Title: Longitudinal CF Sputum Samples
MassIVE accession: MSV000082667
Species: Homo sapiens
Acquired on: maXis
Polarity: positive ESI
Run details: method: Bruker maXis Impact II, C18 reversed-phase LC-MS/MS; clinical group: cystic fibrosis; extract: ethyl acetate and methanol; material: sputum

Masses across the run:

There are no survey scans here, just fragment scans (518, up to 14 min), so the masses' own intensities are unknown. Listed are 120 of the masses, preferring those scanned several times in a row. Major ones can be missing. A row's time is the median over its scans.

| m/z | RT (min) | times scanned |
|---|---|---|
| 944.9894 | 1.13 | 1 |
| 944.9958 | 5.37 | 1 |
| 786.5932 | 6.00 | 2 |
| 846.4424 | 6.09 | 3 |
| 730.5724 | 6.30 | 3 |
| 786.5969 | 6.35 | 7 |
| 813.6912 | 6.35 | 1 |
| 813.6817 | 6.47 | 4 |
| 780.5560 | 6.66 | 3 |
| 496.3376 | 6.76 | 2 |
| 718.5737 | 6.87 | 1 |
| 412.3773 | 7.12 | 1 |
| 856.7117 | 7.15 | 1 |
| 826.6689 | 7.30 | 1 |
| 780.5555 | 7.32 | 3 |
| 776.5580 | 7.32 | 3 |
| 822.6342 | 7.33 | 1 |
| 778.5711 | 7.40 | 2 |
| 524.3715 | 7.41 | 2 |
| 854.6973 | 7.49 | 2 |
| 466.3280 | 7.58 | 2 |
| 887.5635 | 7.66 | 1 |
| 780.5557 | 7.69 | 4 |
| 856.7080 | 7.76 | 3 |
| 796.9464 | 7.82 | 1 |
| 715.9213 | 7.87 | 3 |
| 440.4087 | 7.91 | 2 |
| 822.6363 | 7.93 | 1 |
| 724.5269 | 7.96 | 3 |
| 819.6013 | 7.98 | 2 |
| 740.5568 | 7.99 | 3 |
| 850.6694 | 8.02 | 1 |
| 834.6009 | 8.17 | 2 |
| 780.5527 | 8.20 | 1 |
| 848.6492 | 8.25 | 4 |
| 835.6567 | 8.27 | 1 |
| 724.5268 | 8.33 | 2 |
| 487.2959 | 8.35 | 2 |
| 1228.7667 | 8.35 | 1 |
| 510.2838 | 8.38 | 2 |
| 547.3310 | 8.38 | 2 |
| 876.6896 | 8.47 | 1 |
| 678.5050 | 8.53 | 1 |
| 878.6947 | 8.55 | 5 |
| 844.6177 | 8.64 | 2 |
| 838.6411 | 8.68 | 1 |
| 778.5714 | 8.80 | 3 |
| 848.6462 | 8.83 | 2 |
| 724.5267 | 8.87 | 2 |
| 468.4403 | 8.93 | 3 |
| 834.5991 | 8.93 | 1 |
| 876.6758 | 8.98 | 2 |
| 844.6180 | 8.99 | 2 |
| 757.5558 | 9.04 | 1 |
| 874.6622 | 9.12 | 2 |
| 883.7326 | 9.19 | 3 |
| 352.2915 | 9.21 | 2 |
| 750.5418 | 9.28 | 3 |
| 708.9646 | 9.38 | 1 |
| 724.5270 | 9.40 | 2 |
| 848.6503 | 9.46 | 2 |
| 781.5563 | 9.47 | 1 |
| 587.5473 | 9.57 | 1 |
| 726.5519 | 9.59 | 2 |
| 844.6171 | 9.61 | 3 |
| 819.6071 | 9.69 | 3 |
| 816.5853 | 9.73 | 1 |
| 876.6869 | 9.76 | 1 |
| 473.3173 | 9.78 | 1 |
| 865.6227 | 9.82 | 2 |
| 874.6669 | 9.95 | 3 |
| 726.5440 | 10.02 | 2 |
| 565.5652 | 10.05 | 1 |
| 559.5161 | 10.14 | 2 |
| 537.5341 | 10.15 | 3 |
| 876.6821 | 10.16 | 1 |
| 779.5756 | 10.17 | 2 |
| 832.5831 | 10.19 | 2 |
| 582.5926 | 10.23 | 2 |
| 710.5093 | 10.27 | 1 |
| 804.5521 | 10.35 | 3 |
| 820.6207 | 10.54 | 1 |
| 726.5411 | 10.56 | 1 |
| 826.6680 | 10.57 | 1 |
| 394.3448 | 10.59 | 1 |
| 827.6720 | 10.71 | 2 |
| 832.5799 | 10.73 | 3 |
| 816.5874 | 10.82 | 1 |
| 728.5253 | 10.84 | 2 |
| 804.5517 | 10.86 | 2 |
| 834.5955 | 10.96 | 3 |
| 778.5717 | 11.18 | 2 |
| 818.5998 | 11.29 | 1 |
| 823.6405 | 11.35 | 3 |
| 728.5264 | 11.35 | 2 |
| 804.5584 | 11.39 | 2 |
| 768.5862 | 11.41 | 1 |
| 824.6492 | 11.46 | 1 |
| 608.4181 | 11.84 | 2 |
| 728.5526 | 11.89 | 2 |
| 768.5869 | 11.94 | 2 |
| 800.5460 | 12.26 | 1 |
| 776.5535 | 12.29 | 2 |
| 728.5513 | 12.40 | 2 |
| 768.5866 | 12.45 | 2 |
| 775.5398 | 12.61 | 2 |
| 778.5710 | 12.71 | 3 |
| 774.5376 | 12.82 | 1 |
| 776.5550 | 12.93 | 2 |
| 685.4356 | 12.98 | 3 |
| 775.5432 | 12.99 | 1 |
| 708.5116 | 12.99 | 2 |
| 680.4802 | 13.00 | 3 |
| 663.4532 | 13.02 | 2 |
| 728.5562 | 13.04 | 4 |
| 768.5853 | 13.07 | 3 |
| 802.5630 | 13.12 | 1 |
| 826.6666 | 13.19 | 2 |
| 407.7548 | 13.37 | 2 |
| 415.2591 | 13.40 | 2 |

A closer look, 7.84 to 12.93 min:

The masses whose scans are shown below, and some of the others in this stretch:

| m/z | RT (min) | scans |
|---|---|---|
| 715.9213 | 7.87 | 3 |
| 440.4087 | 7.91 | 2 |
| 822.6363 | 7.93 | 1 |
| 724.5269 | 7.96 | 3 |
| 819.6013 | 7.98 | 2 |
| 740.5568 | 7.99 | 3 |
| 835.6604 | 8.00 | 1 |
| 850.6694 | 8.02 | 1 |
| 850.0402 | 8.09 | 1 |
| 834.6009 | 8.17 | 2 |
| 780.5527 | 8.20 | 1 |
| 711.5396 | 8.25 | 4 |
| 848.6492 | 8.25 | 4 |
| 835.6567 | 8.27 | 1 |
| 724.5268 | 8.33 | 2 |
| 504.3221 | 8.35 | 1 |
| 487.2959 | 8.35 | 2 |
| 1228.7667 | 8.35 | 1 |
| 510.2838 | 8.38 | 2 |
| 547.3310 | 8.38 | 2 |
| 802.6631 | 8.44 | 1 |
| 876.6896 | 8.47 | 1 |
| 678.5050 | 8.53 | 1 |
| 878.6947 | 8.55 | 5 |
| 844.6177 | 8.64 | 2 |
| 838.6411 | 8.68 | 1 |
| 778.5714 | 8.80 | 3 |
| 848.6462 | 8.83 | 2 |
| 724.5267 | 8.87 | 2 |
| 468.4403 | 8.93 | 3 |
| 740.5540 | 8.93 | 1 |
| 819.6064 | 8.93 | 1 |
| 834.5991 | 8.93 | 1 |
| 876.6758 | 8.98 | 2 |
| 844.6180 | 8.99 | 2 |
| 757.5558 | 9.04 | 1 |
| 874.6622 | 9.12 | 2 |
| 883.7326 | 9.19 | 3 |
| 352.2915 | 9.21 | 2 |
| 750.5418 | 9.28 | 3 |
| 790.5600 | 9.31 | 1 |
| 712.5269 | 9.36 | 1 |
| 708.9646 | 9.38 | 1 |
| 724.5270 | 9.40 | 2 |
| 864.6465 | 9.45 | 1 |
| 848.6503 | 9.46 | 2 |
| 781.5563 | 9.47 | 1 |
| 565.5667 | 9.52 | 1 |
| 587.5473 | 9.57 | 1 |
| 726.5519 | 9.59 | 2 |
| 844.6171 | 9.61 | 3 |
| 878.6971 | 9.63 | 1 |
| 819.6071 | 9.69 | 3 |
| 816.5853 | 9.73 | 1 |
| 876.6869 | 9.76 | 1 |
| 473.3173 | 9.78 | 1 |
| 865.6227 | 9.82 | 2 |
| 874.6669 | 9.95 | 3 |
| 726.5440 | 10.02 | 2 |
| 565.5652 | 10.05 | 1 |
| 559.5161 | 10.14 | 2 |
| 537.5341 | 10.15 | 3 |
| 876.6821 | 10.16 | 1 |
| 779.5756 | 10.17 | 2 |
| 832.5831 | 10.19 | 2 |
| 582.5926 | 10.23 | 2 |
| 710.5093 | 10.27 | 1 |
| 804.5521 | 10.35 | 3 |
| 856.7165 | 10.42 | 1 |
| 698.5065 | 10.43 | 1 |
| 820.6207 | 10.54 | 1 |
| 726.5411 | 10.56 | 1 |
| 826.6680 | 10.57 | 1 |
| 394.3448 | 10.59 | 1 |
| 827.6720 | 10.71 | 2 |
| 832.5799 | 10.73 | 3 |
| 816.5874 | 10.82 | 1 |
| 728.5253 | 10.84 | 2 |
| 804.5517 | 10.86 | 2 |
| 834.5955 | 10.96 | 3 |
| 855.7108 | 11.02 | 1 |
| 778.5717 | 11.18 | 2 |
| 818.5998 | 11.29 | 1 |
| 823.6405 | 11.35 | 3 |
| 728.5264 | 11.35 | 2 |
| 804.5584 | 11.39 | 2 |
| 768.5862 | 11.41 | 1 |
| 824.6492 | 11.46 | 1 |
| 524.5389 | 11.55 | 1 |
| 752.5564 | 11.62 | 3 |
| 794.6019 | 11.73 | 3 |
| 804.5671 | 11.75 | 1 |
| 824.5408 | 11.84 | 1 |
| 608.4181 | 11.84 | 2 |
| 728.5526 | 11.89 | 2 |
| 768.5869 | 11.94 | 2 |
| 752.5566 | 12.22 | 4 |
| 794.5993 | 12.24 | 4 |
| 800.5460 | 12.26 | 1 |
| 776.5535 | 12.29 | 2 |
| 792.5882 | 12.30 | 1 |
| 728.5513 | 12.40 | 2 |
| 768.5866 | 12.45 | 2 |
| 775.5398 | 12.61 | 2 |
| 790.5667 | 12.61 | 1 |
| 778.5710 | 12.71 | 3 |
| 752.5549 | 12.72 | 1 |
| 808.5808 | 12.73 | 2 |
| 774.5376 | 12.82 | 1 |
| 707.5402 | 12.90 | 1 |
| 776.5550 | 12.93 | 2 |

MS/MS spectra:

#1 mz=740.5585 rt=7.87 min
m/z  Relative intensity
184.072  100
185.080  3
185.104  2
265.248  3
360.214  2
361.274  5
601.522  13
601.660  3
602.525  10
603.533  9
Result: Level 3: PC O-34:4 | C42H78NO7P | [M+H]+. Sum composition; the individual chains are not resolved.
Assigned peaks:
- m/z 361.274 C23H37O3+
- m/z 601.522 C39H69O4+
- m/z 602.525 C35H73NO4P+
- m/z 603.533 C39H71O4+

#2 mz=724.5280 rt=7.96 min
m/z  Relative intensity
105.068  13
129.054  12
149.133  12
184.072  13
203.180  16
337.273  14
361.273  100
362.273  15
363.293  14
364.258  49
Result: The ion is C41H75NO7P+. Likely class: Glycerophospholipids.
Assigned peaks:
- m/z 105.068 C8H9+
- m/z 129.054 C6H9O3+
- m/z 149.133 C11H17+
- m/z 203.180 C15H23+
- m/z 337.273 C21H37O3+
- m/z 361.273 C23H37O3+
- m/z 364.258 C18H39NO4P+

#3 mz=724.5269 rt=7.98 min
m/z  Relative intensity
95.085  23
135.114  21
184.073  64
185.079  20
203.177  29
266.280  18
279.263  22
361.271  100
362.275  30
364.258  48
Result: C41H75NO7P+; most likely C41H74NO7P as [M+H]+. No structure assigned.
Assigned peaks:
- m/z 95.085 C7H11+
- m/z 185.079 C9H13O4+
- m/z 203.177 C15H23+
- m/z 361.271 C23H37O3+
- m/z 364.258 C18H39NO4P+

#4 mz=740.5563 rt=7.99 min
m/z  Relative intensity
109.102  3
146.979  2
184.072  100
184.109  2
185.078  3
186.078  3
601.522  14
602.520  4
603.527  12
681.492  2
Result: C42H79NO7P+; most likely C42H78NO7P as [M+H]+. No structure assigned.
Assigned peaks:
- m/z 601.522 C39H69O4+

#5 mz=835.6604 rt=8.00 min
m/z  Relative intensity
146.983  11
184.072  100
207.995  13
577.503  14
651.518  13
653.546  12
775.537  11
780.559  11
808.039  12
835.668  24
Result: Tentatively the lipid PS O-39:1 (C45H88NO9P, [M+NH4]+). A better scan would help confirm this.
Assigned peaks:
- m/z 146.983 C4H4O4P+

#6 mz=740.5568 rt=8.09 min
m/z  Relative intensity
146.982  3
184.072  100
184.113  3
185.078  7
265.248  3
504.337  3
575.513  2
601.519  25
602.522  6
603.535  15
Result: C42H79NO7P+; most likely C42H78NO7P as [M+H]+. No structure assigned. Likely class: Glycerophospholipids.
Assigned peaks:
- m/z 601.519 C39H69O4+
- m/z 603.535 C39H71O4+

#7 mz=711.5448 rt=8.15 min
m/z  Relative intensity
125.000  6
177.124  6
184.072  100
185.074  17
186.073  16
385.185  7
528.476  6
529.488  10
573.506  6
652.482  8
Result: Tentatively the lipid SM 35:4;O2 (C40H75N2O6P, [M+H]+).
Assigned peaks:
- m/z 125.000 C2H6O4P+
- m/z 177.124 C7H17N2O3+
- m/z 385.185 C18H30N2O5P+
- m/z 528.476 C35H62NO2+

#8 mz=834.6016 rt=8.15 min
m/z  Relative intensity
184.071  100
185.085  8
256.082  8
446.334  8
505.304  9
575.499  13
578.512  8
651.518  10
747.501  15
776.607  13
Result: Ion formula probably C48H85NO8P+.
Assigned peaks:
- m/z 446.334 C24H49NO4P+
- m/z 505.304 C29H46O5P+
- m/z 578.512 C36H68NO4+

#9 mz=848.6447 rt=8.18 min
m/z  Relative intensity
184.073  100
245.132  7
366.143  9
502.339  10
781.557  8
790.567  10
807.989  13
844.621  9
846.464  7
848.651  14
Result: Tentatively the lipid PC O-42:6 (C50H90NO7P, [M+H]+). A better scan would help confirm this.
Assigned peaks:
- m/z 790.567 C46H81NO7P+ (loss of C4H10)
- m/z 848.651 C50H91NO7P+ (precursor)

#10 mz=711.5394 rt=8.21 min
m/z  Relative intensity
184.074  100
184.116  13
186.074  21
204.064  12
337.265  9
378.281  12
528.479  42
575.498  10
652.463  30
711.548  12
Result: Tentatively the lipid SM 35:4;O2 (C40H75N2O6P, [M+H]+).
Assigned peaks:
- m/z 528.479 C35H62NO2+
- m/z 652.463 C37H67NO6P+ (loss of C3H9N)
- m/z 711.548 C40H76N2O6P+ (precursor)

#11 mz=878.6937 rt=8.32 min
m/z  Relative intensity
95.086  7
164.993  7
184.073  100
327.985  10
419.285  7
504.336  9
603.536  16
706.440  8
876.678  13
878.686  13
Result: [M+H]+ of PC O-44:5, C52H96NO7P (rule-based lipid annotation).
Assigned peaks:
- m/z 95.086 C7H11+
- m/z 164.993 C4H6O5P+
- m/z 603.536 C39H71O4+

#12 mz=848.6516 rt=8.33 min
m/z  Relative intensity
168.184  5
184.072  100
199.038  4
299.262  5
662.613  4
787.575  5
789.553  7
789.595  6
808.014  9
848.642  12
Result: [M+H]+ of PC O-42:6, C50H90NO7P (rule-based lipid annotation). Only the total of carbons and double bonds is known.

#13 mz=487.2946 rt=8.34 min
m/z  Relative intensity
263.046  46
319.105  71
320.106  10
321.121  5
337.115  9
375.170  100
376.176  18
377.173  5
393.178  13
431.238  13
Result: Ion formula probably C29H44O4P+. A better scan would help confirm this.
Assigned peaks:
- m/z 263.046 C13H12O4P+
- m/z 321.121 C17H22O4P+
- m/z 375.170 C21H28O4P+

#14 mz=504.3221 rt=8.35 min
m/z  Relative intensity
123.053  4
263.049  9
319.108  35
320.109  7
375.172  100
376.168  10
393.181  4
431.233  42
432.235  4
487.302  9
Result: Tentatively CC(C)(C)c1cc2c(c(C(C)(C)C)c1)OP(=O)(O)Oc1c(cc(C(C)(C)C)cc1C(C)(C)C)C2 (C29H43O4P, [M+NH4]+).
Structure candidates for C29H43O4P [M+NH4]+, most likely first:
- CC(C)(C)c1cc2c(c(C(C)(C)C)c1)OP(=O)(O)Oc1c(cc(C(C)(C)C)cc1C(C)(C)C)C2 (61%)
- none of these (39%)
Assigned peaks:
- m/z 319.108 C17H20O4P+
- m/z 375.172 C21H28O4P+
- m/z 376.168 C20H27NO4P+
- m/z 431.233 C25H36O4P+ (loss of C4H11N)

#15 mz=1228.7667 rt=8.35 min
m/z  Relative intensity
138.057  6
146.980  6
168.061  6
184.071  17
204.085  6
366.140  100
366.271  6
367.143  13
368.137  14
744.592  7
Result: Ion formula probably C60H111N2O23+. The selected precursor is its M+1 isotope peak.

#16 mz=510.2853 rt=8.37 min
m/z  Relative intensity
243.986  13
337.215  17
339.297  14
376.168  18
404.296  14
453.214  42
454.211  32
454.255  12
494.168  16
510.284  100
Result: Formula candidates: C30H40NO6+ 0.16.

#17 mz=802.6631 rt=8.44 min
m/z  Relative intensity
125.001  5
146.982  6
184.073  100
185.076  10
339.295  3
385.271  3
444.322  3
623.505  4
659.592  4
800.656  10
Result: Ion formula probably C46H93NO7P+.

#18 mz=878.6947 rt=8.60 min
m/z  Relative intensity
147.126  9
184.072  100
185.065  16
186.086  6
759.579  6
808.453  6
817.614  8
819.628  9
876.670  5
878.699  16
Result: Tentatively the lipid PC O-44:5 (C52H96NO7P, [M+H]+).
Assigned peaks:
- m/z 819.628 C49H88O7P+ (loss of C3H9N)
- m/z 878.699 C52H97NO7P+ (precursor)

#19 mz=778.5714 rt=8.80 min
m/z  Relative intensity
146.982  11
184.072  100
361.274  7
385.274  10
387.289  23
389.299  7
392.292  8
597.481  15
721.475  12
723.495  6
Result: C45H81NO7P+; most likely C45H80NO7P as [M+H]+. No structure assigned.
Assigned peaks:
- m/z 146.982 C4H4O4P+
- m/z 361.274 C23H37O3+
- m/z 387.289 C25H39O3+

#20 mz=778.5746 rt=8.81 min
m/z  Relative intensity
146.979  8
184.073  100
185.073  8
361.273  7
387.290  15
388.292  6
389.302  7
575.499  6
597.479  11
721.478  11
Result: C45H81NO7P+; most likely C45H80NO7P as [M+H]+. No structure assigned.
Assigned peaks:
- m/z 361.273 C23H37O3+
- m/z 387.290 C25H39O3+
- m/z 389.302 C25H41O3+

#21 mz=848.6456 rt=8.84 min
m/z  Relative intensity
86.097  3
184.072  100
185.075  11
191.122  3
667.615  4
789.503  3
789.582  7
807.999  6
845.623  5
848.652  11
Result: Tentatively the lipid PC O-42:6 (C50H90NO7P, [M+H]+). A better scan would help confirm this.
Assigned peaks:
- m/z 789.582 C47H82O7P+ (loss of C3H9N)

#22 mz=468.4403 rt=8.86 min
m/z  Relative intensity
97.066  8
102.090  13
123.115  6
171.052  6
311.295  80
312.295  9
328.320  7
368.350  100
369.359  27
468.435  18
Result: [M+H]+ of C29H57NO3; a weak lead is CCCCCCCCCCCCCCCCCC(=O)OCCN1C(C)(C)CC(O)CC1(C)C or something close to it. Likely class: Fatty Acyls.
Assigned peaks:
- m/z 97.066 C6H9O+
- m/z 102.090 C5H12NO+
- m/z 123.115 C9H15+
- m/z 311.295 C20H39O2+
- m/z 328.320 C20H42NO2+
- m/z 368.350 C23H46NO2+
- m/z 468.435 C29H58NO3+ (precursor)

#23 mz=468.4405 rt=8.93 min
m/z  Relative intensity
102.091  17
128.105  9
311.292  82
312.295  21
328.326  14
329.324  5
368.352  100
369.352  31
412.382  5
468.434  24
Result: [M+H]+ of C29H57NO3; a weak lead is CCCCCCCCCCCCCCCCCC(=O)OCCN1C(C)(C)CC(O)CC1(C)C or something close to it.
Assigned peaks:
- m/z 102.091 C5H12NO+
- m/z 311.292 C20H39O2+
- m/z 368.352 C23H46NO2+
- m/z 468.434 C29H58NO3+ (precursor)

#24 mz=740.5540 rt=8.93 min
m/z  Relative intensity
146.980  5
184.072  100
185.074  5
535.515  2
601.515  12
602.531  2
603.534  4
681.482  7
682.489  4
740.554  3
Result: C42H79NO7P+; most likely C42H78NO7P as [M+H]+. No structure assigned.
Assigned peaks:
- m/z 601.515 C39H69O4+
- m/z 603.534 C39H71O4+
- m/z 681.482 C39H70O7P+ (loss of C3H9N)
- m/z 740.554 C42H79NO7P+ (precursor)

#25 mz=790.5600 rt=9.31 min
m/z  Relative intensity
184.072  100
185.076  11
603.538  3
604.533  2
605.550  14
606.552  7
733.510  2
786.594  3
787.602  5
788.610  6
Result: C42H81NO10P+; most likely C42H80NO10P as [M+H]+. No structure assigned.
Assigned peaks:
- m/z 605.550 C39H73O4+

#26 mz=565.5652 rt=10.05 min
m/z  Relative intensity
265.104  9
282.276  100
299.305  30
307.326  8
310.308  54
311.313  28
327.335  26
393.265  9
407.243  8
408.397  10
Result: C36H73N2O2+; most likely C36H72N2O2 as [M+H]+. No structure assigned.
Structure candidates for C36H72N2O2 [M+H]+, most likely first:
- N-[2-(hexadecanoylamino)ethyl]octadecanamide, CCCCCCCCCCCCCCCCCC(=O)NCCNC(=O)CCCCCCCCCCCCCCC (61%)
- none of these (39%)
Assigned peaks:
- m/z 282.276 C18H36NO+
- m/z 299.305 C18H39N2O+
- m/z 310.308 C20H40NO+
- m/z 327.335 C20H43N2O+

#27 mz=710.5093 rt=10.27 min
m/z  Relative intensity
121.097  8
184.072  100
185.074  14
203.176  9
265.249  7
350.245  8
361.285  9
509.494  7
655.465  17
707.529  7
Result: Likely the lipid PC O-32:5 (C40H72NO7P, [M+H]+).
Assigned peaks:
- m/z 509.494 C33H65O3+
- m/z 655.465 C37H68O7P+ (loss of C3H5N)

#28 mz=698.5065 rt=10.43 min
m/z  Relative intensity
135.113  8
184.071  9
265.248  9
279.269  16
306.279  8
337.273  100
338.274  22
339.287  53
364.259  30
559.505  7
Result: Ion formula probably C39H73NO7P+.
Assigned peaks:
- m/z 279.269 C19H35O+
- m/z 306.279 C20H36NO+
- m/z 337.273 C21H37O3+
- m/z 339.287 C21H39O3+
- m/z 559.505 C37H67O3+

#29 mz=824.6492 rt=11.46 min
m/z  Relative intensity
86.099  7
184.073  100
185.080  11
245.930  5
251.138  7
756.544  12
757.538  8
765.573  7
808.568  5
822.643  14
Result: C48H91NO7P+; most likely C48H90NO7P as [M+H]+. No structure assigned.
Assigned peaks:
- m/z 185.080 C9H13O4+
- m/z 251.138 C11H24O4P+
- m/z 765.573 C45H82O7P+ (loss of C3H9N)

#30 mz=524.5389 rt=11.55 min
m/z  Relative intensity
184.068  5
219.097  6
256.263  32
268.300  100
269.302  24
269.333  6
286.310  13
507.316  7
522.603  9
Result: C34H70NO2+; most likely C34H69NO2 as [M+H]+. No structure assigned.
Assigned peaks:
- m/z 256.263 C16H34NO+
- m/z 268.300 C18H38N+
- m/z 286.310 C18H40NO+

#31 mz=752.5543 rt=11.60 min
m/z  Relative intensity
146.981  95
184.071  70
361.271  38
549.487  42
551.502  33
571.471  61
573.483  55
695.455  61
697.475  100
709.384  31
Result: The ion is C43H79NO7P+. A better scan would help confirm this.

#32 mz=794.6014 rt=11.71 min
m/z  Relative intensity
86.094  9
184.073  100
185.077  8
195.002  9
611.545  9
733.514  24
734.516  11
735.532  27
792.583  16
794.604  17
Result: C46H85NO7P+; most likely C46H84NO7P as [M+H]+. No structure assigned. Likely class: Glycerophospholipids. A better scan would help confirm this.
Assigned peaks:
- m/z 735.532 C43H76O7P+ (loss of C3H9N)
- m/z 794.604 C46H85NO7P+ (precursor)

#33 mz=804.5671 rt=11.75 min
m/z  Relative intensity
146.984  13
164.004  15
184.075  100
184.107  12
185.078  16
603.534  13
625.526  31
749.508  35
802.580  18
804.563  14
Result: Tentatively the lipid PS 37:1 (C43H82NO10P, [M+H]+). A better scan would help confirm this.
Assigned peaks:
- m/z 146.984 C4H4O4P+
- m/z 603.534 C39H71O4+

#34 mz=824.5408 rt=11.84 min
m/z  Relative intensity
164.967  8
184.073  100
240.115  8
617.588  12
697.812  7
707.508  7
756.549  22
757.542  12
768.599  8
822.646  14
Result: Ion formula probably C45H79NO10P+.
Assigned peaks:
- m/z 617.588 C41H77O3+
- m/z 757.542 C42H78O9P+ (loss of C3HNO)

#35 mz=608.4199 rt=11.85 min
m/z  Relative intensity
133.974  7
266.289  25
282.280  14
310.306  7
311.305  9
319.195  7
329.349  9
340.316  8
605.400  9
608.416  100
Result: Ion formula probably C36H60NNaO3P+. This ion alone may not settle the call.

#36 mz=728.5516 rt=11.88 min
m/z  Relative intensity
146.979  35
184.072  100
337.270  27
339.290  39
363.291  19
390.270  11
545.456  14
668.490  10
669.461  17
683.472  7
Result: Ion formula probably C41H79NO7P+. A better scan would help confirm this.
Assigned peaks:
- m/z 337.270 C21H37O3+
- m/z 339.290 C21H39O3+
- m/z 545.456 C35H61O4+

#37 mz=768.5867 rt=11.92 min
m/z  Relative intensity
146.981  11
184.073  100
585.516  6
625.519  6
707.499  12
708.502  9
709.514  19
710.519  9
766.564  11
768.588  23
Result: Likely the lipid PC O-36:4 (C44H82NO7P, [M+H]+). A better scan would help confirm this.
Assigned peaks:
- m/z 709.514 C41H74O7P+ (loss of C3H9N)
- m/z 768.588 C44H83NO7P+ (precursor)

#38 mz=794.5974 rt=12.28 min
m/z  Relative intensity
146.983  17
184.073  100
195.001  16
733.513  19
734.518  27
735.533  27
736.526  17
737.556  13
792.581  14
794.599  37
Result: Tentatively the lipid PC O-38:5 (C46H84NO7P, [M+H]+). A better scan would help confirm this.
Assigned peaks:
- m/z 146.983 C4H4O4P+
- m/z 735.533 C43H76O7P+ (loss of C3H9N)
- m/z 736.526 C42H75NO7P+ (loss of C4H10)
- m/z 794.599 C46H85NO7P+ (precursor)

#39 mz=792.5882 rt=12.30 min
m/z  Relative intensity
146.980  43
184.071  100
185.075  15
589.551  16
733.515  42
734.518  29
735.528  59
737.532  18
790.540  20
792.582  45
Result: Ion formula probably C46H83NO7P+.
Assigned peaks:
- m/z 733.515 C43H74O7P+ (loss of C3H9N)
- m/z 735.528 C43H76O7P+ (loss of C3H7N)
- m/z 792.582 C46H83NO7P+ (precursor)

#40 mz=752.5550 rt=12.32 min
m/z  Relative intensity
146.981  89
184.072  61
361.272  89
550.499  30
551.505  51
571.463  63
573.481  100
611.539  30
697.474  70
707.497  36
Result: The ion is C43H79NO7P+. A better scan would help confirm this.
Assigned peaks:
- m/z 361.272 C23H37O3+
- m/z 611.539 C41H71O3+
- m/z 707.497 C41H72O7P+ (loss of C2H7N)

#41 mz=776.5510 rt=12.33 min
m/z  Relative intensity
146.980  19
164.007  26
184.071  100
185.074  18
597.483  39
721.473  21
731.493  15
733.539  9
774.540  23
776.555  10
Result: Ion formula probably C45H79NO7P+. A better scan would help confirm this.
Assigned peaks:
- m/z 731.493 C43H72O7P+ (loss of C2H7N)
- m/z 776.555 C45H79NO7P+ (precursor)

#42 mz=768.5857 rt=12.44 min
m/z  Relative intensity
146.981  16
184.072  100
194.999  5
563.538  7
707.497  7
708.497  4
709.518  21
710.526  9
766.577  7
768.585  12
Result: Likely the lipid PC O-36:4 (C44H82NO7P, [M+H]+). A better scan would help confirm this.
Assigned peaks:
- m/z 563.538 C37H71O3+
- m/z 709.518 C41H74O7P+ (loss of C3H9N)
- m/z 768.585 C44H83NO7P+ (precursor)

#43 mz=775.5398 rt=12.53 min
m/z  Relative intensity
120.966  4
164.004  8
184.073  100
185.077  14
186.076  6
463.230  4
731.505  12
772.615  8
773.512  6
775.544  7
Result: Ion formula probably C45H77NO7P+. The selected precursor is its M+1 isotope peak.

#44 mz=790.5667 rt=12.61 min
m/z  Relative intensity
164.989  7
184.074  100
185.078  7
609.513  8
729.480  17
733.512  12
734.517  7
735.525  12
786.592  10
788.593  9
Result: Tentatively the lipid PC O-38:7 (C46H80NO7P, [M+H]+). A better scan would help confirm this.
Assigned peaks:
- m/z 733.512 C43H74O7P+ (loss of C3H7N)
- m/z 734.517 C42H73NO7P+ (loss of C4H8)
- m/z 735.525 C43H76O7P+ (loss of C3H5N)

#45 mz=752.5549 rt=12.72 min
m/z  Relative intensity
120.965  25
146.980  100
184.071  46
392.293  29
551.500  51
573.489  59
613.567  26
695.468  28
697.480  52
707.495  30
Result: Ion formula probably C43H79NO7P+. A better scan would help confirm this.
Assigned peaks:
- m/z 551.500 C35H67O4+
- m/z 573.489 C37H65O4+
- m/z 707.495 C41H72O7P+ (loss of C2H7N)

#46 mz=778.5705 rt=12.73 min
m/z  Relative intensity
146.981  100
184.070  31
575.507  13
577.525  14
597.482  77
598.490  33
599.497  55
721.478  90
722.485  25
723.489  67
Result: Ion formula probably C45H81NO7P+. A better scan would help confirm this.

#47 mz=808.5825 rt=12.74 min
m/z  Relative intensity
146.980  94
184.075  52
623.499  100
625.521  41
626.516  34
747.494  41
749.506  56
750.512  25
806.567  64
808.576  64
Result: Ion formula probably C44H84NNaO8P+. Likely class: Glycerophospholipids.
Assigned peaks:
- m/z 749.506 C41H75NaO8P+ (loss of C3H9N)
- m/z 808.576 C44H84NNaO8P+ (precursor)

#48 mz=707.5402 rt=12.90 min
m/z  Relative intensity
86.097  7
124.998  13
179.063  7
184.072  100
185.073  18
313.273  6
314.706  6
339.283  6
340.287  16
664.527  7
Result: Likely the lipid PC 30:0 (C38H76NO8P, [M+H]+). The selected precursor is its M+1 isotope peak.

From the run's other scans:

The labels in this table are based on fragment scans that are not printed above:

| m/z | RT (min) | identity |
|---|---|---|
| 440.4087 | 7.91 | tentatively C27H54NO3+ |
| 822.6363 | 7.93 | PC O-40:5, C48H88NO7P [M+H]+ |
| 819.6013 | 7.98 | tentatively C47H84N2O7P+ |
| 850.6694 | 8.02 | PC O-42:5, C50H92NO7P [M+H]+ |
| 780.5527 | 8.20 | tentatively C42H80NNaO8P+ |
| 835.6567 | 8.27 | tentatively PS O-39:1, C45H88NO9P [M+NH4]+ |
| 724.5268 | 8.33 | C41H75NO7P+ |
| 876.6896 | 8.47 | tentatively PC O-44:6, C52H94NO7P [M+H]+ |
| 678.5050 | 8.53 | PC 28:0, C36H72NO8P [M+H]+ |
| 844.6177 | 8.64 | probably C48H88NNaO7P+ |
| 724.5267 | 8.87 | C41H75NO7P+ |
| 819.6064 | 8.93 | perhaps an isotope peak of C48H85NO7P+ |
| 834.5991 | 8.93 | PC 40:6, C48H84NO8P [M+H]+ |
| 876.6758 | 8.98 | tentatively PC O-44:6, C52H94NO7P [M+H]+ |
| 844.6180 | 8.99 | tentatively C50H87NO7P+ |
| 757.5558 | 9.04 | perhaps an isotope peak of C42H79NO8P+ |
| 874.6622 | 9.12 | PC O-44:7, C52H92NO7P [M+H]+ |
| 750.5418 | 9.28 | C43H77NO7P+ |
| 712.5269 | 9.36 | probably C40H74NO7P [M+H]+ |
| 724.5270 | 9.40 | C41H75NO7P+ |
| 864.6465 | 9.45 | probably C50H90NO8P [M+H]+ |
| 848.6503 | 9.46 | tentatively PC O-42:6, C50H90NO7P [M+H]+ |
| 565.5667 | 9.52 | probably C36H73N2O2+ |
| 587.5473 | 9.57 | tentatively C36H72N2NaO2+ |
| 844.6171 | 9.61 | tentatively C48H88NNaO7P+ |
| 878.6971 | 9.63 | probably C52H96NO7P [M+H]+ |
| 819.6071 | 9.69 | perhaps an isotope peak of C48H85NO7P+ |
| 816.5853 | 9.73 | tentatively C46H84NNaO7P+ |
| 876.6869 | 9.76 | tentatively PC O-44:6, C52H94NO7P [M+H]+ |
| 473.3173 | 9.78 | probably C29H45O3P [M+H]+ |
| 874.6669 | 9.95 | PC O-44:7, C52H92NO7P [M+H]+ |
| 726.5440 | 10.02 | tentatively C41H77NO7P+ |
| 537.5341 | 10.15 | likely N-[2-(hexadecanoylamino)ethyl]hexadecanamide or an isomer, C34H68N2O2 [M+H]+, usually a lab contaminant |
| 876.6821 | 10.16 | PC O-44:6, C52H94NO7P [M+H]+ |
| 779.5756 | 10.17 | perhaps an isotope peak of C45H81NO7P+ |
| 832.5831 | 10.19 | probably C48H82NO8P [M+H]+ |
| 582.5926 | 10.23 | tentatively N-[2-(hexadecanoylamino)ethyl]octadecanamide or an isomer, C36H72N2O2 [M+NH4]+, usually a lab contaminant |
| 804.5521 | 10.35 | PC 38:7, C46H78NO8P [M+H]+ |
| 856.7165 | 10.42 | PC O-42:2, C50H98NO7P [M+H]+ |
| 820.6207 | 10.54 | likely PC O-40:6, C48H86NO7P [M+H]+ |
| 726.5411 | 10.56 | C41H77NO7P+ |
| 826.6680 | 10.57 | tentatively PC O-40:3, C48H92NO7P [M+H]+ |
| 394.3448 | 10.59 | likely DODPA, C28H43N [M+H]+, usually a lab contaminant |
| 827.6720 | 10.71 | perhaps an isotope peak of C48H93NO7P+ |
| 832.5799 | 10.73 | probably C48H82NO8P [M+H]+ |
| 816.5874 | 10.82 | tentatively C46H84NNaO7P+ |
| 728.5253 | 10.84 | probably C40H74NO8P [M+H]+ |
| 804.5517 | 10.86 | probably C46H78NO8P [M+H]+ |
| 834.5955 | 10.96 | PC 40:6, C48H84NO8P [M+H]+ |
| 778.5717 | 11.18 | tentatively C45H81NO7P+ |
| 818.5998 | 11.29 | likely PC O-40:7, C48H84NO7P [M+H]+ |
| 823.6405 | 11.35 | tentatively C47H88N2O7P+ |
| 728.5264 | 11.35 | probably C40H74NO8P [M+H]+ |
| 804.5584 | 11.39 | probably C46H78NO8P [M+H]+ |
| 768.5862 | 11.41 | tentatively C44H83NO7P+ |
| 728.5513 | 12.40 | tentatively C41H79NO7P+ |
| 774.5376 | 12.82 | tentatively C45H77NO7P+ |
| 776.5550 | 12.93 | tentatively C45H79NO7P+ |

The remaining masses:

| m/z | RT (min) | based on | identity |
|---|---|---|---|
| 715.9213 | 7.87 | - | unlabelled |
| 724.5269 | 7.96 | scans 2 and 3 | probably C41H74NO7P [M+H]+ |
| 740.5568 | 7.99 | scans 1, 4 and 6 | PC O-34:4, C42H78NO7P [M+H]+ |
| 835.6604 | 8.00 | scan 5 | tentatively PS O-39:1, C45H88NO9P [M+NH4]+ |
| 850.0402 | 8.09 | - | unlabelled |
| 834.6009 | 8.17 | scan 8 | tentatively C48H85NO8P+ |
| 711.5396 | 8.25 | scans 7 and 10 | tentatively SM 35:4;O2, C40H75N2O6P [M+H]+ |
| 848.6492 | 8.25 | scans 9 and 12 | PC O-42:6, C50H90NO7P [M+H]+ |
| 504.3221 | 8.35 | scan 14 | tentatively CC(C)(C)c1cc2c(c(C(C)(C)C)c1)OP(=O)(O)Oc1c(cc(C(C)(C)C)cc1C(C)(C)C)C2, C29H43O4P [M+NH4]+, usually a lab contaminant |
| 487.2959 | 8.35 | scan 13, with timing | probably [M+H]+ of the molecule that gives 504.3221 (C29H43O4P), usually a lab contaminant |
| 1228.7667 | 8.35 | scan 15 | perhaps an isotope peak of C60H111N2O23+ |
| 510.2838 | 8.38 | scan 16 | unlabelled |
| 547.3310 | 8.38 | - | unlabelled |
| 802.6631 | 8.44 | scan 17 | tentatively C46H93NO7P+ |
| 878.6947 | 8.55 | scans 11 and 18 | PC O-44:5, C52H96NO7P [M+H]+ |
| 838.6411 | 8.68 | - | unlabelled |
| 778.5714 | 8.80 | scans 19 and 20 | probably C45H80NO7P [M+H]+ |
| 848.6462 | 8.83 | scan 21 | tentatively PC O-42:6, C50H90NO7P [M+H]+ |
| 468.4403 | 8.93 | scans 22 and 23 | tentatively CCCCCCCCCCCCCCCCCC(=O)OCCN1C(C)(C)CC(O)CC1(C)C or an isomer, C29H57NO3 [M+H]+, usually a lab contaminant |
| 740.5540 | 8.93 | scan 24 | probably C42H78NO7P [M+H]+ |
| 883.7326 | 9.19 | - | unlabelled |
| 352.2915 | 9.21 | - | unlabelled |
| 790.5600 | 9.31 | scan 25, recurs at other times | probably C42H80NO10P [M+H]+ (perhaps background, or a peak's tail) |
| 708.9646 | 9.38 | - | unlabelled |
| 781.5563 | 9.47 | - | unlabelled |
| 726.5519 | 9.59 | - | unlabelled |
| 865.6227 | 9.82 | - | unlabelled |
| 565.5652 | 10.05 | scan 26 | probably C36H72N2O2 [M+H]+ |
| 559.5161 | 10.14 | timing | probably [M+Na]+ of the molecule that gives 537.5341 (likely N-[2-(hexadecanoylamino)ethyl]hexadecanamide or an isomer), usually a lab contaminant |
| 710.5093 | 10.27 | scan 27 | likely PC O-32:5, C40H72NO7P [M+H]+ |
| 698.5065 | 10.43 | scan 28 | tentatively C39H73NO7P+ |
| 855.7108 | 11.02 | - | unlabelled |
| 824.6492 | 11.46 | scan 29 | probably C48H90NO7P [M+H]+ |
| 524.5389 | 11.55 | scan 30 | probably C34H69NO2 [M+H]+ |
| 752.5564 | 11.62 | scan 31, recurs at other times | probably C43H79NO7P+ (perhaps background, or a peak's tail) |
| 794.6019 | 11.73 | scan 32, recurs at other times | probably C46H84NO7P [M+H]+ (perhaps background, or a peak's tail) |
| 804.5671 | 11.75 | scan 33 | tentatively PS 37:1, C43H82NO10P [M+H]+ |
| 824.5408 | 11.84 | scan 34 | tentatively C45H79NO10P+ |
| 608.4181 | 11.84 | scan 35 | tentatively C36H60NNaO3P+ |
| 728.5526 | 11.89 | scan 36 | tentatively C41H79NO7P+ |
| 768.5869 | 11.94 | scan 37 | likely PC O-36:4, C44H82NO7P [M+H]+ |
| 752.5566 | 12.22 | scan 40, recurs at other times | probably C43H79NO7P+ (perhaps background, or a peak's tail) |
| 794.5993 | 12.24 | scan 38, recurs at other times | tentatively PC O-38:5, C46H84NO7P [M+H]+ (perhaps background, or a peak's tail) |
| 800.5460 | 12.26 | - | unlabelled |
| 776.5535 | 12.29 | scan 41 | tentatively C45H79NO7P+ |
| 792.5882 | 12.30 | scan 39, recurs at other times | tentatively C46H83NO7P+ (perhaps background, or a peak's tail) |
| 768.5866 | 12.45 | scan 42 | likely PC O-36:4, C44H82NO7P [M+H]+ |
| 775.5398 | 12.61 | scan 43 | perhaps an isotope peak of C45H77NO7P+ |
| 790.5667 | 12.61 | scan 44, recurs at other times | tentatively PC O-38:7, C46H80NO7P [M+H]+ (perhaps background, or a peak's tail) |
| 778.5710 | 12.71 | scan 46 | tentatively C45H81NO7P+ |
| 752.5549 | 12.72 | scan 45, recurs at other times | tentatively C43H79NO7P+ (perhaps background, or a peak's tail) |
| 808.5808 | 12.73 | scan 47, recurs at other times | tentatively C44H84NNaO8P+ (perhaps background, or a peak's tail) |
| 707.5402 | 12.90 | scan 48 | perhaps an isotope peak of C38H77NO8P+ |

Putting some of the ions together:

- At 8.35 min, 2 masses probably come from one molecule, tentatively CC(C)(C)c1cc2c(c(C(C)(C)C)c1)OP(=O)(O)Oc1c(cc(C(C)(C)C)cc1C(C)(C)C)C2 (C29H43O4P), usually a lab contaminant: 504.3221 [M+NH4]+ and 487.2959 [M+H]+.
- At 10.15 min, 2 masses probably come from one molecule, likely N-[2-(hexadecanoylamino)ethyl]hexadecanamide or an isomer (C34H68N2O2), usually a lab contaminant: 537.5341 [M+H]+ and 559.5161 [M+Na]+.